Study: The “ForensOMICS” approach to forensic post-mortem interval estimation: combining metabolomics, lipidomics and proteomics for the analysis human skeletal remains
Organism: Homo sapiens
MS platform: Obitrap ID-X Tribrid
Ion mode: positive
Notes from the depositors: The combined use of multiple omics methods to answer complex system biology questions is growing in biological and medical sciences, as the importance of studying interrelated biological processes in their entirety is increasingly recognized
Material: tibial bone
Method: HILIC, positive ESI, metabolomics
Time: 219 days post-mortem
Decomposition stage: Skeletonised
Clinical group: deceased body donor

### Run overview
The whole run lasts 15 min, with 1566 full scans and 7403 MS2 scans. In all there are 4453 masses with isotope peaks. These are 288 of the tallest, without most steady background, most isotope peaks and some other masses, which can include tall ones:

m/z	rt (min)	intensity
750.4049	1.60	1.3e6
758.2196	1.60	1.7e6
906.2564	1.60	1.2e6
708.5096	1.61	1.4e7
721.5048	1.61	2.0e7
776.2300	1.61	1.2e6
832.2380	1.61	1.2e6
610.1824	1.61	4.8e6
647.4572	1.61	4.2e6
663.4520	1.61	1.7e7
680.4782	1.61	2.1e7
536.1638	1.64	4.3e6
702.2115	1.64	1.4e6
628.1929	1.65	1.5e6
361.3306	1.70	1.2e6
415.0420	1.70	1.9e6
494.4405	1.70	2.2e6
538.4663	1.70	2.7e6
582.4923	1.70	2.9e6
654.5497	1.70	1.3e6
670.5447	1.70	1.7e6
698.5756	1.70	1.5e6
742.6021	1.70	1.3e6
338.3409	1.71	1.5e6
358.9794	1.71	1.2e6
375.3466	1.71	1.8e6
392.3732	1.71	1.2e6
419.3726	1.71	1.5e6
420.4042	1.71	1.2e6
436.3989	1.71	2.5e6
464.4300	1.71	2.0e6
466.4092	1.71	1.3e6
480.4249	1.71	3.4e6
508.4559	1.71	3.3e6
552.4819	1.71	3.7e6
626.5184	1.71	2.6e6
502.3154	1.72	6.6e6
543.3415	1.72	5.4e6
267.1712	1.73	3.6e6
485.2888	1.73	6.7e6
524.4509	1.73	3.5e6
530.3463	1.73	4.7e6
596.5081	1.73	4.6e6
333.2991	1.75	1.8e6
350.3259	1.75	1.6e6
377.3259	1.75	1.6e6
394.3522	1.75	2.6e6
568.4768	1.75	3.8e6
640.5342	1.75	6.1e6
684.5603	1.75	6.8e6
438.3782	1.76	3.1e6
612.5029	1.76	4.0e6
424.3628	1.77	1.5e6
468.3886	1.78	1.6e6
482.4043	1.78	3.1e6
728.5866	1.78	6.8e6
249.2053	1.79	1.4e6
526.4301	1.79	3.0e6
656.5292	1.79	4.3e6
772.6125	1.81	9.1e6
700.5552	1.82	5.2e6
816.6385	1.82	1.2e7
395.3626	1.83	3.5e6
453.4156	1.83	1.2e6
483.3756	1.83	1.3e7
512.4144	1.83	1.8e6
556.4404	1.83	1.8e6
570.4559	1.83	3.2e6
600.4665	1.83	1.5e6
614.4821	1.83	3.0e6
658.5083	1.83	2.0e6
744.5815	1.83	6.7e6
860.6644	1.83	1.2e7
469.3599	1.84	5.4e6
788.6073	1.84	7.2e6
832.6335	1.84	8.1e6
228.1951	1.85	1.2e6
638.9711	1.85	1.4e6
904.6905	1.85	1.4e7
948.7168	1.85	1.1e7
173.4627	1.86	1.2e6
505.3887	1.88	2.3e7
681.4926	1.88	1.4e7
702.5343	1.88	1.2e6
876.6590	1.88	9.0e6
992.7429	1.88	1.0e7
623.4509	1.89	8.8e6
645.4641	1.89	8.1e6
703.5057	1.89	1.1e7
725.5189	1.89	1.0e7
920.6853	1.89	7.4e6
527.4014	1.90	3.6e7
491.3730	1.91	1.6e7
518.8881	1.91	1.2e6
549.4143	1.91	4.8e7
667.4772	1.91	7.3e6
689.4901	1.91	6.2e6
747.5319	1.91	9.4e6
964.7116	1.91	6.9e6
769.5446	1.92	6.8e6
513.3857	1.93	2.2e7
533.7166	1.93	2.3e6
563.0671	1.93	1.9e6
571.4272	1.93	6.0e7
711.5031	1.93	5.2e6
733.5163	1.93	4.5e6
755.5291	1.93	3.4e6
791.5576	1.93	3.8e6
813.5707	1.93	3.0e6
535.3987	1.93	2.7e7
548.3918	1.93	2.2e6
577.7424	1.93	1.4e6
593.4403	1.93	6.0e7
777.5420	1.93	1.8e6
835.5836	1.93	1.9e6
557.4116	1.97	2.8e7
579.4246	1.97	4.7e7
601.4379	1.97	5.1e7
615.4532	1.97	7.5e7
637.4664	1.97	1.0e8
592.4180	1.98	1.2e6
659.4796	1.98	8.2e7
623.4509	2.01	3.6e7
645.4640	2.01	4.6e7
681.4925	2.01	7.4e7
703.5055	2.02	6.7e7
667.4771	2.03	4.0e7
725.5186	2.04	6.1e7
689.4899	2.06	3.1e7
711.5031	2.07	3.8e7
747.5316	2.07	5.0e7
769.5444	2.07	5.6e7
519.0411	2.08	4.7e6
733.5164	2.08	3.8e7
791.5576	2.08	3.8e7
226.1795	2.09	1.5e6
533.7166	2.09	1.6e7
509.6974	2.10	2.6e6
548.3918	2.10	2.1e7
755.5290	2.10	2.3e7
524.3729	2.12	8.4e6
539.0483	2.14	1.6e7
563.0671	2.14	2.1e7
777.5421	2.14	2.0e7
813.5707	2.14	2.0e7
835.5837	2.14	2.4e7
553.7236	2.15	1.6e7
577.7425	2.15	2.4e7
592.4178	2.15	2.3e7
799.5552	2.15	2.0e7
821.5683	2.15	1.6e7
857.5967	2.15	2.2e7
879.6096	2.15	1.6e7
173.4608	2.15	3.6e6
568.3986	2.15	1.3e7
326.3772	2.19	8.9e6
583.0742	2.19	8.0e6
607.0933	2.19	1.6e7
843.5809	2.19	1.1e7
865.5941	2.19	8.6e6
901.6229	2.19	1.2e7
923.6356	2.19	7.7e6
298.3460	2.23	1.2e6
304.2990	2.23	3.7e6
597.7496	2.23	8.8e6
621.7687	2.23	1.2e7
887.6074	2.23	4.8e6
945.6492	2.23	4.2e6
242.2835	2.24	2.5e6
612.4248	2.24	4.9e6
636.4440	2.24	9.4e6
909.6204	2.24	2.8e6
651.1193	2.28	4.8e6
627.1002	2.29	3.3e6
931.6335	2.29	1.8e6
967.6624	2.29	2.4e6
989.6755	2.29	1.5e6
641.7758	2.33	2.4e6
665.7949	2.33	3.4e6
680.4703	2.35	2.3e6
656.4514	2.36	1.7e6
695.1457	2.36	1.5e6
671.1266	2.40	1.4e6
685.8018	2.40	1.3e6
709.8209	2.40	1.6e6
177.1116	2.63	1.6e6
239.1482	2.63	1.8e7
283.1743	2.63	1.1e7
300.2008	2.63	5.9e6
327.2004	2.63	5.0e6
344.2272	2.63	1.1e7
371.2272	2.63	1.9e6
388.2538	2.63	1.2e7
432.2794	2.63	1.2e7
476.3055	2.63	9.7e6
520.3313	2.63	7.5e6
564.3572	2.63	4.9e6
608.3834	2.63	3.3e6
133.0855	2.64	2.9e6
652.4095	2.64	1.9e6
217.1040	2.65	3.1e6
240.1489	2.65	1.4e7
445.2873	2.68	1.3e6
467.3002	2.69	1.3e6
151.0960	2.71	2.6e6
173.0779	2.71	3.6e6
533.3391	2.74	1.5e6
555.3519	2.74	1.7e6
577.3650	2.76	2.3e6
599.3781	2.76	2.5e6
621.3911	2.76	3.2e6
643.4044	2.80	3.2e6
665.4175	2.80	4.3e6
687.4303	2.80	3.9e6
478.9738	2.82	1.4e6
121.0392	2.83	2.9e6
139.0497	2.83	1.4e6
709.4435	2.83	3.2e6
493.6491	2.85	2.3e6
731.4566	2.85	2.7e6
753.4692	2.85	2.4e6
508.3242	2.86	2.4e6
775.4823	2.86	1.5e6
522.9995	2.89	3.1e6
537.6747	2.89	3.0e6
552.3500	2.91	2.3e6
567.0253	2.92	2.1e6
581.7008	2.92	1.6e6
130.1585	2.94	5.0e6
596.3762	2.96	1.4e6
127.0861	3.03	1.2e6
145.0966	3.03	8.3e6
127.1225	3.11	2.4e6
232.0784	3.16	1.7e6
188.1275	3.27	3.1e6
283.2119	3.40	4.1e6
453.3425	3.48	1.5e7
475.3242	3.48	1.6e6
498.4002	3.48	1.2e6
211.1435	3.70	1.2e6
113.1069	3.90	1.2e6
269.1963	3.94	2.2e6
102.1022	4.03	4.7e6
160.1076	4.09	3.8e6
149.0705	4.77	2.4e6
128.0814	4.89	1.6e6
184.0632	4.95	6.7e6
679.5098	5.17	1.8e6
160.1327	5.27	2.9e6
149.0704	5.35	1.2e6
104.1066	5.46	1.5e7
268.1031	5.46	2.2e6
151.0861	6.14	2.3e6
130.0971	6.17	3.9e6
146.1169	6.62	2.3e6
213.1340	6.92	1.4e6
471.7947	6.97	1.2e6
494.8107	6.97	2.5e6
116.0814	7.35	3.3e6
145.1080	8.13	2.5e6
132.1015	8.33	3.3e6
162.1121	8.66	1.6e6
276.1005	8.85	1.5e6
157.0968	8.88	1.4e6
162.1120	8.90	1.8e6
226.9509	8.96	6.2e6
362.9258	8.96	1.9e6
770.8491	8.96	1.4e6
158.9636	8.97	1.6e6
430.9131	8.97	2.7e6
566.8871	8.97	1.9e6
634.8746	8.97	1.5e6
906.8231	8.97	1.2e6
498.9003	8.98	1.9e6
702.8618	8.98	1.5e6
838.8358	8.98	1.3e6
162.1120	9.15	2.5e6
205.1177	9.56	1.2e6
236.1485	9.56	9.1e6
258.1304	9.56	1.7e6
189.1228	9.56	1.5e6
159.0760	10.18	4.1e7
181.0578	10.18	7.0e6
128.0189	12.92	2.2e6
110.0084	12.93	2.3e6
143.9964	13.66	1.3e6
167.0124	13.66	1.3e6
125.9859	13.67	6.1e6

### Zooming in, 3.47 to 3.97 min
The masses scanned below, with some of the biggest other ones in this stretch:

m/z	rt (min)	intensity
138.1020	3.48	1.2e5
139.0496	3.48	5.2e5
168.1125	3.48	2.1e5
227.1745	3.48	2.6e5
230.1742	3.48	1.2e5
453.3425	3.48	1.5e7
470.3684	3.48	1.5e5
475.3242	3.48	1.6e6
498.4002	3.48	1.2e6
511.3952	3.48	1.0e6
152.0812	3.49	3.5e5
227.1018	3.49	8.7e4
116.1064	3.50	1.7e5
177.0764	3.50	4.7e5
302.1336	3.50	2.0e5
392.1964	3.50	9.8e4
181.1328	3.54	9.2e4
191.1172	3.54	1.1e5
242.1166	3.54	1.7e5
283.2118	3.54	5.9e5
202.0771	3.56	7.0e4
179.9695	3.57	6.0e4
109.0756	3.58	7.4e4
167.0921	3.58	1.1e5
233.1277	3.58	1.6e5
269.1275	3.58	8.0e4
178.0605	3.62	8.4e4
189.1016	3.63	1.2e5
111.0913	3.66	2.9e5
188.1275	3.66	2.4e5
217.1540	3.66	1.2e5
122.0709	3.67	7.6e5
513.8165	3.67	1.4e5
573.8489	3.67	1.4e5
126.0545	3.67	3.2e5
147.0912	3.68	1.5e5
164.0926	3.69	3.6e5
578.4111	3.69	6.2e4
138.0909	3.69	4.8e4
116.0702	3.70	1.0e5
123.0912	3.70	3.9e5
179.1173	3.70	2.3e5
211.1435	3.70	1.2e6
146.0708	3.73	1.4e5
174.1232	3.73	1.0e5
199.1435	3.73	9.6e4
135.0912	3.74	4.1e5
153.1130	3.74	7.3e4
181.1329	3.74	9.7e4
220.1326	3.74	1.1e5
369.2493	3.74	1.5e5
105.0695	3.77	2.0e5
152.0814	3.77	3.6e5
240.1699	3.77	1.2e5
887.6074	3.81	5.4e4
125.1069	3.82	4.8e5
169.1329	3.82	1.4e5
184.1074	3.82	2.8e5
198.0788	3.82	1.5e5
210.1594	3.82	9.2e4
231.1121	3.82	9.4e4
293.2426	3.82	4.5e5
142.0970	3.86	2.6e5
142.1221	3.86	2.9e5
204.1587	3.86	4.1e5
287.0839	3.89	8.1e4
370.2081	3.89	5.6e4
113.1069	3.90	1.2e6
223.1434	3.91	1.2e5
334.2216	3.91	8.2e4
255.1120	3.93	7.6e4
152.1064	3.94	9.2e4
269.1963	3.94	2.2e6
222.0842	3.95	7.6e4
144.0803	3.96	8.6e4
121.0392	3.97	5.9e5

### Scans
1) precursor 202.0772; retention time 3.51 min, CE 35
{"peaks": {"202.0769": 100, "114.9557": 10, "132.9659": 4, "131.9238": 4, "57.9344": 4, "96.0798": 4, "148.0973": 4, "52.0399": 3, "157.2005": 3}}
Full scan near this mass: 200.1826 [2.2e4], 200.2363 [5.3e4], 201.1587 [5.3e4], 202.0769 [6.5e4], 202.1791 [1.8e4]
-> Likely inorganic or metal-containing ion. This scan alone may not settle the call.

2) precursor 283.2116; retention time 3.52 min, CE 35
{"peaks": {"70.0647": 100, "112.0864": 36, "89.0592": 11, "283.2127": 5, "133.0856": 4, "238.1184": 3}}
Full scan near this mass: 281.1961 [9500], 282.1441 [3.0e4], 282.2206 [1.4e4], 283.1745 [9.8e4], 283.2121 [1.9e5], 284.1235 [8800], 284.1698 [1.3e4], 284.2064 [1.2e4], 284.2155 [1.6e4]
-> Ranked ion formulas (unconfirmed): C14H27N4O2+, score 0.21. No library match.

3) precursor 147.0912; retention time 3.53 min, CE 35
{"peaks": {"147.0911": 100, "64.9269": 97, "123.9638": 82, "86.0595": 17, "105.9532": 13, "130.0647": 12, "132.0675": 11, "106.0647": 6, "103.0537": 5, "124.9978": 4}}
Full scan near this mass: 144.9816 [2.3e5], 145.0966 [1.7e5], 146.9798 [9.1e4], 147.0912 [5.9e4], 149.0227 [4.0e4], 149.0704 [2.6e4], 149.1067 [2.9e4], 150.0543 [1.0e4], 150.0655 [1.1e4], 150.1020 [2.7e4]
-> Likely inorganic or metal-containing ion. The spectrum may be mixed.

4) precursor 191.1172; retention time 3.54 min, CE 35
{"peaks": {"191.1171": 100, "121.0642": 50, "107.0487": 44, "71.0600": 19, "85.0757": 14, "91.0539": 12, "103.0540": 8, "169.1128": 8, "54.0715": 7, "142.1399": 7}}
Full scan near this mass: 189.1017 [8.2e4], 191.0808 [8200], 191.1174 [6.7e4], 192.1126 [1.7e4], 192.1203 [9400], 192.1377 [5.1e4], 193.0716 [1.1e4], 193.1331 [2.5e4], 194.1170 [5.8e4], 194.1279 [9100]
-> The ion is C11H15N2O+.
Ranked candidates for C11H14N2O [M+H]+:
0.23 4-[2-(4,5-dihydro-1H-imidazol-2-yl)ethyl]phenol, Oc1ccc(CCC2=NCCN2)cc1
0.77 not listed
Peak assignments:
191.1171 C11H15N2O+ (precursor)
121.0642 C8H9O+
107.0487 C7H7O+
103.0540 C8H7+
91.0539 C7H7+
85.0757 C4H9N2+
71.0600 C3H7N2+

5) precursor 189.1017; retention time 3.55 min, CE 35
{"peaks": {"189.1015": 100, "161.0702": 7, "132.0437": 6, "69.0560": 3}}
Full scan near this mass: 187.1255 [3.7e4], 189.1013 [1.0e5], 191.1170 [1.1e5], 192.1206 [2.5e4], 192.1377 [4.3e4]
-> C11H13N2O+; most likely C11H12N2O as [M+H]+. No structure assigned.
Ranked candidates for C11H12N2O [M+H]+:
0.10 1-(1-methyl-2-oxo-4-pyridinyl)cyclobutane-1-carbonitrile, Cn1ccc(C2(C#N)CCC2)cc1=O
0.90 not listed
Peak assignments:
189.1015 C11H13N2O+ (precursor)
161.0702 C9H9N2O+
132.0437 C8H6NO+

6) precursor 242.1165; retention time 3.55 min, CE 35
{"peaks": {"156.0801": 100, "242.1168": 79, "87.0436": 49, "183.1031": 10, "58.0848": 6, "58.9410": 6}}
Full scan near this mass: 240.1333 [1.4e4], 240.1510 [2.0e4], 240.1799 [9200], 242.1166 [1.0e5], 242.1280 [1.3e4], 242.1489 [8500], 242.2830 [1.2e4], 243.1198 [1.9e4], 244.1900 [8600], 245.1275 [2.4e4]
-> The ion is C15H16NO2+.
Peak assignments:
242.1168 C15H16NO2+ (precursor)
156.0801 C11H10N+
87.0436 C4H7O2+

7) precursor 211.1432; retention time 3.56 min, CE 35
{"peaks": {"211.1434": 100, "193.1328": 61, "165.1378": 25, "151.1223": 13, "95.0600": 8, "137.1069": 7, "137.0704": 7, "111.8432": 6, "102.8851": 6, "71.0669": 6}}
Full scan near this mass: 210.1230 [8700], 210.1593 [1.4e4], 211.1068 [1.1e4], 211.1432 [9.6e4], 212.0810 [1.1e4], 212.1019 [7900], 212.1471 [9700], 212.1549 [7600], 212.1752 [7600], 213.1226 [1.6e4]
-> C11H19N2O2+; most likely C11H18N2O2 as [M+H]+. No structure assigned.
Peak assignments:
211.1434 C11H19N2O2+ (precursor)
193.1328 C11H17N2O+
165.1378 C10H17N2+
151.1223 C9H15N2+
137.1069 C8H13N2+
137.0704 C7H9N2O+
95.0600 C5H7N2+

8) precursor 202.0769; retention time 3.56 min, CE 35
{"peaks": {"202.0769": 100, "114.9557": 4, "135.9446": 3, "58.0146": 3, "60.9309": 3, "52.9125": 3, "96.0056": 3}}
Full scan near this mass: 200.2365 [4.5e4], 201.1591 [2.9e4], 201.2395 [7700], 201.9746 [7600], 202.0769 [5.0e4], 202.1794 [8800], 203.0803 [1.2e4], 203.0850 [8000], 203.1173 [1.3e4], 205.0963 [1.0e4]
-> Likely inorganic or metal-containing ion. This scan alone may not settle the call.

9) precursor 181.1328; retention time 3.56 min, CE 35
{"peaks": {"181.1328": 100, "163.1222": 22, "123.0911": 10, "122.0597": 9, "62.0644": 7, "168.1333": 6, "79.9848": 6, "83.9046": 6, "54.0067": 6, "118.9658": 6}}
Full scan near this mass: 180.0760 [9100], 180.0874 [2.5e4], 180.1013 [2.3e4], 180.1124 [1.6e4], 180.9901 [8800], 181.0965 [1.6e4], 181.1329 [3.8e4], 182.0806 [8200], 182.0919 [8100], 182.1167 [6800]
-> Ion formula probably C10H17N2O+.
Ranked candidates for C10H16N2O [M+H]+:
0.20 2-(5-Isopropyl-pyrazin-2-yl)-propan-2-ol, CC(C)c1cnc(C(C)(C)O)cn1
0.05 Cc1nc(CO)c2n1CCC(C)C2
0.75 not listed
Peak assignments:
181.1328 C10H17N2O+ (precursor)
163.1222 C10H15N2+
123.0911 C7H11N2+
122.0597 C7H8NO+

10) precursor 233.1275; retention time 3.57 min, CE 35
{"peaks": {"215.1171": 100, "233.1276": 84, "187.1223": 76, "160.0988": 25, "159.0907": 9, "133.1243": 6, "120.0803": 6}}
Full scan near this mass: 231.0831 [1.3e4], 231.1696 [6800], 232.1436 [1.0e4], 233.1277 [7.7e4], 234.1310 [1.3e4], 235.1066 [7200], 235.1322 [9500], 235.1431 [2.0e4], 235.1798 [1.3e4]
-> C13H17N2O2+; most likely C13H16N2O2 as [M+H]+. No structure assigned. Likely class: Benzimidazoles.
Peak assignments:
233.1276 C13H17N2O2+ (precursor)
215.1171 C13H15N2O+
187.1223 C12H15N2+
160.0988 C10H12N2+•
159.0907 C10H11N2+
120.0803 C8H10N+

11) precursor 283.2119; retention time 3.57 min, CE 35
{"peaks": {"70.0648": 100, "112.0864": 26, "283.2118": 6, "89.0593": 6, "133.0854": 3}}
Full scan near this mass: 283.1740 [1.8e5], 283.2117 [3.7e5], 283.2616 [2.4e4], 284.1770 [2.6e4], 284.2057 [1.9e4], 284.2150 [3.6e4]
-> Ranked ion formulas (unconfirmed): C14H27N4O2+, score 0.83. Under C14H27N4O2+: peaks explained: 112.0864 C5H10N3+, 70.0648 C4H8N+. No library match.

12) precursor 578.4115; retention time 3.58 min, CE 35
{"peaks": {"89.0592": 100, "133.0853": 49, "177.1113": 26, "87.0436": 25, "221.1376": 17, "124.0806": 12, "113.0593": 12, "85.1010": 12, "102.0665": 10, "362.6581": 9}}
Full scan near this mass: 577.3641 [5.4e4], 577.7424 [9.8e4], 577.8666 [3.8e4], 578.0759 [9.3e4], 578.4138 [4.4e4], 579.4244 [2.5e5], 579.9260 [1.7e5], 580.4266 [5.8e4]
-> No formula scored well. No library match. The spectrum may be mixed.

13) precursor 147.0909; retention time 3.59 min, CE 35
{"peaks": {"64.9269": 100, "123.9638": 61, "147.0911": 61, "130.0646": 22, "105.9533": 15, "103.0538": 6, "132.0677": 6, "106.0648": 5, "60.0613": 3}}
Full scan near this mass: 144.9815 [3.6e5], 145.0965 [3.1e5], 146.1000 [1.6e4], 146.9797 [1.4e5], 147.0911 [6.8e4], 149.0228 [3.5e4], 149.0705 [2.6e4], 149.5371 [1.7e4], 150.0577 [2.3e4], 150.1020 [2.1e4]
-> Likely inorganic or metal-containing ion. This scan alone may not settle the call. The spectrum may be mixed.

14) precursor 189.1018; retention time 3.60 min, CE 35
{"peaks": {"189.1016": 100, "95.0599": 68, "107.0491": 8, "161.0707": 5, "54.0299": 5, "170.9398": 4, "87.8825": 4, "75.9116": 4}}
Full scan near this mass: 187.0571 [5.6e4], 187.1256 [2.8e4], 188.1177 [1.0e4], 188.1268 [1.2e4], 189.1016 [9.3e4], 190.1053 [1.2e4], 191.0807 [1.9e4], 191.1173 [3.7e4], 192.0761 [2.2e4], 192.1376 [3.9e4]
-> C11H13N2O+; most likely C11H12N2O as [M+H]+. No structure assigned.
Ranked candidates for C11H12N2O [M+H]+:
0.13 4-[(1-methylimidazol-2-yl)methyl]phenol, Cn1ccnc1Cc1ccc(O)cc1
0.08 4-[(5-methyl-1H-imidazol-4-yl)methyl]phenol, Cc1[nH]cnc1Cc1ccc(O)cc1
0.79 not listed
Peak assignments:
189.1016 C11H13N2O+ (precursor)
161.0707 C9H9N2O+
107.0491 C7H7O+
95.0599 C5H7N2+

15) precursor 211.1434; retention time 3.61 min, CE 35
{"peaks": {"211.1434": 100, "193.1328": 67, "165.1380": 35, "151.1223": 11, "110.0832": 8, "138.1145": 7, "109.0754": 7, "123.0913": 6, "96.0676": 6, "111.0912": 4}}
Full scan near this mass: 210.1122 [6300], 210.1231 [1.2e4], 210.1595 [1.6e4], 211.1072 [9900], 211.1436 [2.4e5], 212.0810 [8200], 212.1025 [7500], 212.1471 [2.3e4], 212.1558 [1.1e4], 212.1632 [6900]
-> C11H19N2O2+; most likely C11H18N2O2 as [M+H]+. No structure assigned.
Peak assignments:
211.1434 C11H19N2O2+ (precursor)
193.1328 C11H17N2O+
165.1380 C10H17N2+
151.1223 C9H15N2+
123.0913 C7H11N2+
111.0912 C6H11N2+
109.0754 C6H9N2+

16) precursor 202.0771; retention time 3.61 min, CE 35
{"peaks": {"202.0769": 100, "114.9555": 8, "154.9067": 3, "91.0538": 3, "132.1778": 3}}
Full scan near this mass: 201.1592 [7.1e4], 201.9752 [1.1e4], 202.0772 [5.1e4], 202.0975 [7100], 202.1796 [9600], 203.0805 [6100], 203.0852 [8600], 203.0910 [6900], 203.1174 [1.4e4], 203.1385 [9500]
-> Likely inorganic or metal-containing ion. This scan alone may not settle the call.

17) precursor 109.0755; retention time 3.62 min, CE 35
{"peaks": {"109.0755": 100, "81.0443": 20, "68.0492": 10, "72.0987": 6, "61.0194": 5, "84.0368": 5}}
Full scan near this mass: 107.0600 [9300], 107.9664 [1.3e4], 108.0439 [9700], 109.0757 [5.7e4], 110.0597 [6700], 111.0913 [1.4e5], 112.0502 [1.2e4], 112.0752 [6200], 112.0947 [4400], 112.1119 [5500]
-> The ion is C6H9N2+.
Peak assignments:
109.0755 C6H9N2+ (precursor)
81.0443 C4H5N2+
68.0492 C4H6N+

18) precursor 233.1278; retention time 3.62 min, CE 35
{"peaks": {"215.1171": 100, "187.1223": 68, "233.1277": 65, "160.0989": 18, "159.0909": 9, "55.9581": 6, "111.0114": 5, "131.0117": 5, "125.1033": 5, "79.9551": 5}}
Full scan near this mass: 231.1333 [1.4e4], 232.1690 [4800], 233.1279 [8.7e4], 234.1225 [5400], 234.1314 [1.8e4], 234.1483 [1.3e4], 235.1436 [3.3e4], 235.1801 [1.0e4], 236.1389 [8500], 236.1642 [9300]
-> C13H17N2O2+; most likely C13H16N2O2 as [M+H]+. No structure assigned. Likely class: Benzimidazoles.
Peak assignments:
233.1277 C13H17N2O2+ (precursor)
215.1171 C13H15N2O+
187.1223 C12H15N2+
160.0989 C10H12N2+•
159.0909 C10H11N2+

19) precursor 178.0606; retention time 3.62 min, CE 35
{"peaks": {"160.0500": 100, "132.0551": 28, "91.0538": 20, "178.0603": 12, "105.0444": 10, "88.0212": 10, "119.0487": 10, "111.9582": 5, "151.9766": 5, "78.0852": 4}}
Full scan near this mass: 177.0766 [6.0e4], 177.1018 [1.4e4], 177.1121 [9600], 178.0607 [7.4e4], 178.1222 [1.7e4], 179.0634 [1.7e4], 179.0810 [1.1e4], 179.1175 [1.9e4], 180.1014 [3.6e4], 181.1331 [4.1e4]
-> C8H8N3O2+; most likely C8H7N3O2 as [M+H]+. No structure assigned.
Peak assignments:
178.0603 C8H8N3O2+ (precursor)
160.0500 C8H6N3O+
132.0551 C7H6N3+
105.0444 C6H5N2+
91.0538 C7H7+

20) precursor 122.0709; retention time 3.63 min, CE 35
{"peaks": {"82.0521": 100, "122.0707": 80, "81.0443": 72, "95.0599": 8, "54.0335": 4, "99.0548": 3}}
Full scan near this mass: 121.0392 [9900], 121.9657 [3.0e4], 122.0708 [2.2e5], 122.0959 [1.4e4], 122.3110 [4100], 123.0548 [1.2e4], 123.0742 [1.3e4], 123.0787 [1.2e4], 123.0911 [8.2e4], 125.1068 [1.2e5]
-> The ion is C6H8N3+.
Peak assignments:
122.0707 C6H8N3+ (precursor)
95.0599 C5H7N2+
81.0443 C4H5N2+
54.0335 C3H4N+

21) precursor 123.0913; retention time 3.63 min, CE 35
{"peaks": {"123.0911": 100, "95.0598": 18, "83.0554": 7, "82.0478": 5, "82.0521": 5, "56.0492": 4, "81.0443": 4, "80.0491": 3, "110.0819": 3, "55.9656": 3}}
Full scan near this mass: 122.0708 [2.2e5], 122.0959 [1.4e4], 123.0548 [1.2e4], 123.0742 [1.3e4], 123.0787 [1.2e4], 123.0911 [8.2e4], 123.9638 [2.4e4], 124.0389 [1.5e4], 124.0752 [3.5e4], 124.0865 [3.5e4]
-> C7H11N2+; most likely C7H10N2 as [M+H]+. No structure assigned.
Peak assignments:
123.0911 C7H11N2+ (precursor)
95.0598 C5H7N2+
81.0443 C4H5N2+
80.0491 C5H6N+
56.0492 C3H6N+

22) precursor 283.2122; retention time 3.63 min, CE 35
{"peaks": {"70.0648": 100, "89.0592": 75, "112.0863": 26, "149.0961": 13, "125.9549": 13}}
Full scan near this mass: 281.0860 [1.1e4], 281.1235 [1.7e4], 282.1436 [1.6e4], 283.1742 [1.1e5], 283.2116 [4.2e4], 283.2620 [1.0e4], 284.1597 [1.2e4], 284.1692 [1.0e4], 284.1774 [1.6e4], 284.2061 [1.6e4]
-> Ranked ion formulas (unconfirmed): C14H27N4O2+, score 0.52. Under C14H27N4O2+: assigned ions: 149.0961 C10H13O+, 112.0863 C5H10N3+, 70.0648 C4H8N+. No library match. The spectrum may be mixed.

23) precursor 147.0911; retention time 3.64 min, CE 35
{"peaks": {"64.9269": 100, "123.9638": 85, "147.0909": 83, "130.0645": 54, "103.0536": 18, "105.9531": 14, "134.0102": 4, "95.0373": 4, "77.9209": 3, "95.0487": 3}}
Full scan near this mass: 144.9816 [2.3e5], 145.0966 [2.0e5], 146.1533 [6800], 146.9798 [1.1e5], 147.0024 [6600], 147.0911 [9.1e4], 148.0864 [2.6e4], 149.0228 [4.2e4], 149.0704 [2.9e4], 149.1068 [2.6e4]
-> Ion formula probably C9H11N2+. Much of the strong signal is not assigned to this ion. The spectrum may be mixed.

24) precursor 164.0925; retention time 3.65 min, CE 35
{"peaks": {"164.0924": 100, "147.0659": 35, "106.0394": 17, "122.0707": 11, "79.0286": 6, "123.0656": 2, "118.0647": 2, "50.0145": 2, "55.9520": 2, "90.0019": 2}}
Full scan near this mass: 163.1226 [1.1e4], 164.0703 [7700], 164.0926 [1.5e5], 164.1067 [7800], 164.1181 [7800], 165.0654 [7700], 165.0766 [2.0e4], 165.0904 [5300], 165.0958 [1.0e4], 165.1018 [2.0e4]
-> The ion is C7H10N5+.
Peak assignments:
164.0924 C7H10N5+ (precursor)
147.0659 C7H7N4+
123.0656 C5H7N4+
122.0707 C6H8N3+
106.0394 C5H4N3+
79.0286 C4H3N2+

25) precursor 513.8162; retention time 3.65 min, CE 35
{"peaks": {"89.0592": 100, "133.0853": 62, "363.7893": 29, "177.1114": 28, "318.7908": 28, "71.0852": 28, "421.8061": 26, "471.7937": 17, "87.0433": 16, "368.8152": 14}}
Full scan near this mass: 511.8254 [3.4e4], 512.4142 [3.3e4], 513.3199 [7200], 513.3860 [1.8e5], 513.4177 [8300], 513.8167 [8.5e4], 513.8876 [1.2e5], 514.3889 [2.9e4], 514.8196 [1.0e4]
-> Likely inorganic or metal-containing ion. The spectrum may be mixed.

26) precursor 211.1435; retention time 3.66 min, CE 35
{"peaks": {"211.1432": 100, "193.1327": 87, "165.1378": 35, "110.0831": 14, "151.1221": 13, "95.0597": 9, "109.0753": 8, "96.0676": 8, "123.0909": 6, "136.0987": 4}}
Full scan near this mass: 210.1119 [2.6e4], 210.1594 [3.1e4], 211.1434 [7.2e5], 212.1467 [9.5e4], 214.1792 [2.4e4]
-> C11H19N2O2+; most likely C11H18N2O2 as [M+H]+. No structure assigned.
Peak assignments:
211.1432 C11H19N2O2+ (precursor)
193.1327 C11H17N2O+
165.1378 C10H17N2+
151.1221 C9H15N2+
123.0909 C7H11N2+
109.0753 C6H9N2+
95.0597 C5H7N2+

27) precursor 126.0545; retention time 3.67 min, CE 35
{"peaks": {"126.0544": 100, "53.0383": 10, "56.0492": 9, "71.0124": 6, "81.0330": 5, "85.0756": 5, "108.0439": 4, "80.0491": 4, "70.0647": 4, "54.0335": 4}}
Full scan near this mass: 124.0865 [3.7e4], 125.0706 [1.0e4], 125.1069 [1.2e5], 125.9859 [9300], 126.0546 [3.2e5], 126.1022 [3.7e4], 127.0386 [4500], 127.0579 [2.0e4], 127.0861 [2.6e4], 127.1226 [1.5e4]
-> The ion is C6H8NO2+.
Peak assignments:
126.0544 C6H8NO2+ (precursor)
108.0439 C6H6NO+
81.0330 C5H5O+
80.0491 C5H6N+
71.0124 C3H3O2+
70.0647 C4H8N+
56.0492 C3H6N+
54.0335 C3H4N+
53.0383 C4H5+

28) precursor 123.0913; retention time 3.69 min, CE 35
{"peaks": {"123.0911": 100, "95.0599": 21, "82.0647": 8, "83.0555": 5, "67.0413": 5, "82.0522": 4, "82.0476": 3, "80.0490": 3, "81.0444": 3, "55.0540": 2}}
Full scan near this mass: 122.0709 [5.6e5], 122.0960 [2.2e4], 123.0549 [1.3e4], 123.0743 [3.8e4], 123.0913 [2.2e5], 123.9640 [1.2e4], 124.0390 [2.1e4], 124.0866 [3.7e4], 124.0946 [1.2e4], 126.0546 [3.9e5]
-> The ion is C7H11N2+.
Peak assignments:
123.0911 C7H11N2+ (precursor)
95.0599 C5H7N2+
82.0647 C5H8N+
81.0444 C4H5N2+
80.0490 C5H6N+
55.0540 C4H7+

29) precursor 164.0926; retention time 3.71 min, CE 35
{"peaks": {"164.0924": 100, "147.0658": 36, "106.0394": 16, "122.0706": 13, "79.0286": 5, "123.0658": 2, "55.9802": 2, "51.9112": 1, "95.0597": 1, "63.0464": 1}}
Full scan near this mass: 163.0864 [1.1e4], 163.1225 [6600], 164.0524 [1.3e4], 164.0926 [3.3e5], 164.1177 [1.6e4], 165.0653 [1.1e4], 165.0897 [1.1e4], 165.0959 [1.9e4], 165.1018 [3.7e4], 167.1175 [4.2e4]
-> The ion is C7H10N5+.
Peak assignments:
164.0924 C7H10N5+ (precursor)
147.0658 C7H7N4+
123.0658 C5H7N4+
122.0706 C6H8N3+
106.0394 C5H4N3+
79.0286 C4H3N2+

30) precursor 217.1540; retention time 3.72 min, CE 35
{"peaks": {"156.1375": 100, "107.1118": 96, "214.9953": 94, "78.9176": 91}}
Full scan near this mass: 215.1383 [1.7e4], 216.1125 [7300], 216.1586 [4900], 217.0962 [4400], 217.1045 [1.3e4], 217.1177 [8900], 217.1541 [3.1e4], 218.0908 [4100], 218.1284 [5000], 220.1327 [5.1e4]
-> Ion formula probably C10H21N2O3+.

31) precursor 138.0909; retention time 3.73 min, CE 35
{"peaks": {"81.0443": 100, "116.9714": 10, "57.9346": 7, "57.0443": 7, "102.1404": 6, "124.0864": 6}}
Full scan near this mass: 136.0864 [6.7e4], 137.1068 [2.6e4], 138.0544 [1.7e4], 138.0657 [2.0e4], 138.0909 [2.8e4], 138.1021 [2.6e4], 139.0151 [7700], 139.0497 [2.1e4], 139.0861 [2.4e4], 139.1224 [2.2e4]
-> The ion is C8H12NO+. This scan alone may not settle the call. Much of the strong signal is not assigned to this ion. The spectrum may be mixed.

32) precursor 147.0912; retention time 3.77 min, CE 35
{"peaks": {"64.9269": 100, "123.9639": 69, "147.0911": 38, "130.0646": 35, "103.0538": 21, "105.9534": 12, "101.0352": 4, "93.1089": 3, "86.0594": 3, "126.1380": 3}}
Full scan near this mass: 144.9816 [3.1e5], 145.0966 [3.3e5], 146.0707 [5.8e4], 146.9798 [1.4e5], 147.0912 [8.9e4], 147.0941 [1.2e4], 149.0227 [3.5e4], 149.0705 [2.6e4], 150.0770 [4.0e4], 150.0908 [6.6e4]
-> Ion formula probably C9H11N2+. Much of the strong signal is not assigned to this ion. The spectrum may be mixed.

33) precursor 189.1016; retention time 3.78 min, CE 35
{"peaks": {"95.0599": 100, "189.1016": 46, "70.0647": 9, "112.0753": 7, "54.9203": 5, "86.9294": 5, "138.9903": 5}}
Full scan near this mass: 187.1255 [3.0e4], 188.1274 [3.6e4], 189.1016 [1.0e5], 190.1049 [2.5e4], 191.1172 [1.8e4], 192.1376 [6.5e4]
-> C11H13N2O+; most likely C11H12N2O as [M+H]+. No structure assigned.
Peak assignments:
189.1016 C11H13N2O+ (precursor)
112.0753 C6H10NO+
95.0599 C5H7N2+
70.0647 C4H8N+

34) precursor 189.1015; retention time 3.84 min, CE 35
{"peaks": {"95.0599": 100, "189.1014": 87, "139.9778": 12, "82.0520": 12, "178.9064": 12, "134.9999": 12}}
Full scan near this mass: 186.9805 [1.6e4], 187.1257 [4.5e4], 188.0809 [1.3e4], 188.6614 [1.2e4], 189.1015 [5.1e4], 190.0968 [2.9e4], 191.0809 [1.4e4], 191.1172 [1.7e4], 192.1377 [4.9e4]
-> C11H13N2O+; most likely C11H12N2O as [M+H]+. No structure assigned.
Peak assignments:
189.1014 C11H13N2O+ (precursor)
95.0599 C5H7N2+

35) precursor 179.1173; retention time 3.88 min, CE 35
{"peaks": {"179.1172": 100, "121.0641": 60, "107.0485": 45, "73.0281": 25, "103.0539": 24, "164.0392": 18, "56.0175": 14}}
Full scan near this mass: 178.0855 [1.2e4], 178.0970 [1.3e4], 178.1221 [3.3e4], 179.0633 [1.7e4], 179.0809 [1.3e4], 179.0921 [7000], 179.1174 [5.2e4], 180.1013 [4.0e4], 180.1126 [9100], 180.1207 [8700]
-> Ion formula probably C10H15N2O+.
Peak assignments:
179.1172 C10H15N2O+ (precursor)
121.0641 C8H9O+
107.0485 C7H7O+
103.0539 C8H7+

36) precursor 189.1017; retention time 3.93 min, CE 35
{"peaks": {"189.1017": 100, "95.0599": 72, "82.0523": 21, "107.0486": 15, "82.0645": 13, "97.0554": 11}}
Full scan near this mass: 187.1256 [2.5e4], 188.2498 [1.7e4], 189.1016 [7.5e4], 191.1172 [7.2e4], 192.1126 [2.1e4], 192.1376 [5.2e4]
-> C11H13N2O+; most likely C11H12N2O as [M+H]+. No structure assigned.
Ranked candidates for C11H12N2O [M+H]+:
0.07 Oc1cccc(CN2C=CNC=C2)c1 (in silico)
0.06 3-[(5-methyl-1H-imidazol-2-yl)methyl]phenol, Cc1cnc(Cc2cccc(O)c2)[nH]1
0.04 4-[(5-methyl-1H-imidazol-4-yl)methyl]phenol, Cc1[nH]cnc1Cc1ccc(O)cc1
0.83 not listed
Peak assignments:
189.1017 C11H13N2O+ (precursor)
107.0486 C7H7O+
95.0599 C5H7N2+
82.0645 C5H8N+

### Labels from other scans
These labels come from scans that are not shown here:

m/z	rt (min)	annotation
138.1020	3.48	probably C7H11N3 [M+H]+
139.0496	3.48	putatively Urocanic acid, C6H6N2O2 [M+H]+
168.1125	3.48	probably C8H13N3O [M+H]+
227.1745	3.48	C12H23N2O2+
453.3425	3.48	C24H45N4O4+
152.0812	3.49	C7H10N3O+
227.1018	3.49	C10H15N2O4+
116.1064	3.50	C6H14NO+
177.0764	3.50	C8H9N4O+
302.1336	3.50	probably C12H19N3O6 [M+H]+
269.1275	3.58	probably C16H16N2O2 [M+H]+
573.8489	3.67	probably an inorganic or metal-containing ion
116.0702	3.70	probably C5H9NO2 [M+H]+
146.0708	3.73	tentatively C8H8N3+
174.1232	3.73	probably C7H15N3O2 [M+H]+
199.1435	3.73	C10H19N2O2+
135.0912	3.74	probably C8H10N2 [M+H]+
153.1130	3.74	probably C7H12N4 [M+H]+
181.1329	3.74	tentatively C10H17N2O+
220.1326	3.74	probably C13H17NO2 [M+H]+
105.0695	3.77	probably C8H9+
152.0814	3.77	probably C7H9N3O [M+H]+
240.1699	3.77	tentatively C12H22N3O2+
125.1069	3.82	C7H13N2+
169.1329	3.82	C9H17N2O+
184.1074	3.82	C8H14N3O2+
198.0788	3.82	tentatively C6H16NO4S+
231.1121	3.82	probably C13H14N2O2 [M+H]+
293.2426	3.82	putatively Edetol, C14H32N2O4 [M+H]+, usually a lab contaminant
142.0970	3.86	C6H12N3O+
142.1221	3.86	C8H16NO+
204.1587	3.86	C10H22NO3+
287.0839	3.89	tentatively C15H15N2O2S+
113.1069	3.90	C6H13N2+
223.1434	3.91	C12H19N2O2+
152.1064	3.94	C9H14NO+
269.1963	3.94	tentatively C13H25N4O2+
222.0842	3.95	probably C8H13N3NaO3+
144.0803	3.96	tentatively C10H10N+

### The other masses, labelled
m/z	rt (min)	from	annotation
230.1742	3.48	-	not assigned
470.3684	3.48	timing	probably [M+NH4]+ of the molecule that gives 453.3425 (C24H44N4O4)
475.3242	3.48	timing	probably [M+Na]+ of the molecule that gives 453.3425 (C24H44N4O4)
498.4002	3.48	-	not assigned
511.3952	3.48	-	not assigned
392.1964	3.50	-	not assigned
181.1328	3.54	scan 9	tentatively C10H17N2O+
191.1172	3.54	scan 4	C11H15N2O+
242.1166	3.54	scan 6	C15H16NO2+
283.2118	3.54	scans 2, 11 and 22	not assigned
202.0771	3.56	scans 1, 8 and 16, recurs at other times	probably an inorganic or metal-containing ion (perhaps background, or a peak's tail)
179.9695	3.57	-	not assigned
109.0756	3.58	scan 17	C6H9N2+
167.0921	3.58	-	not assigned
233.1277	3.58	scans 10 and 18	probably C13H16N2O2 [M+H]+
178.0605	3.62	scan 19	probably C8H7N3O2 [M+H]+
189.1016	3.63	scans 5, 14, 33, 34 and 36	probably C11H12N2O [M+H]+
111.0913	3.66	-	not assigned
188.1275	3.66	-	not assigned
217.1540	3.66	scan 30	tentatively C10H21N2O3+
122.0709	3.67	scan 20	C6H8N3+
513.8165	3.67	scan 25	probably an inorganic or metal-containing ion
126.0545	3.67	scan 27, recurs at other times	C6H8NO2+ (perhaps background, or a peak's tail)
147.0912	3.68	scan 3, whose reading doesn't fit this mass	not assigned
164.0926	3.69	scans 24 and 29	C7H10N5+
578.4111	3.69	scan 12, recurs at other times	not assigned (perhaps background, or a peak's tail)
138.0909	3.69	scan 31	probably C8H12NO+ (the spectrum may be mixed)
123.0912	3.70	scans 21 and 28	probably C7H10N2 [M+H]+
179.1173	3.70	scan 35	tentatively C10H15N2O+
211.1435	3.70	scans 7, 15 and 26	probably C11H18N2O2 [M+H]+
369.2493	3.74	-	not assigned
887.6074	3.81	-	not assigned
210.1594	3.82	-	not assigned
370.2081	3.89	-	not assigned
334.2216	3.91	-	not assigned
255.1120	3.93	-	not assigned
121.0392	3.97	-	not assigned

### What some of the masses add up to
- At 3.48 min, 3 masses probably come from one molecule, C24H44N4O4: 453.3425 [M+H]+, 475.3242 [M+Na]+ and 470.3684 [M+NH4]+.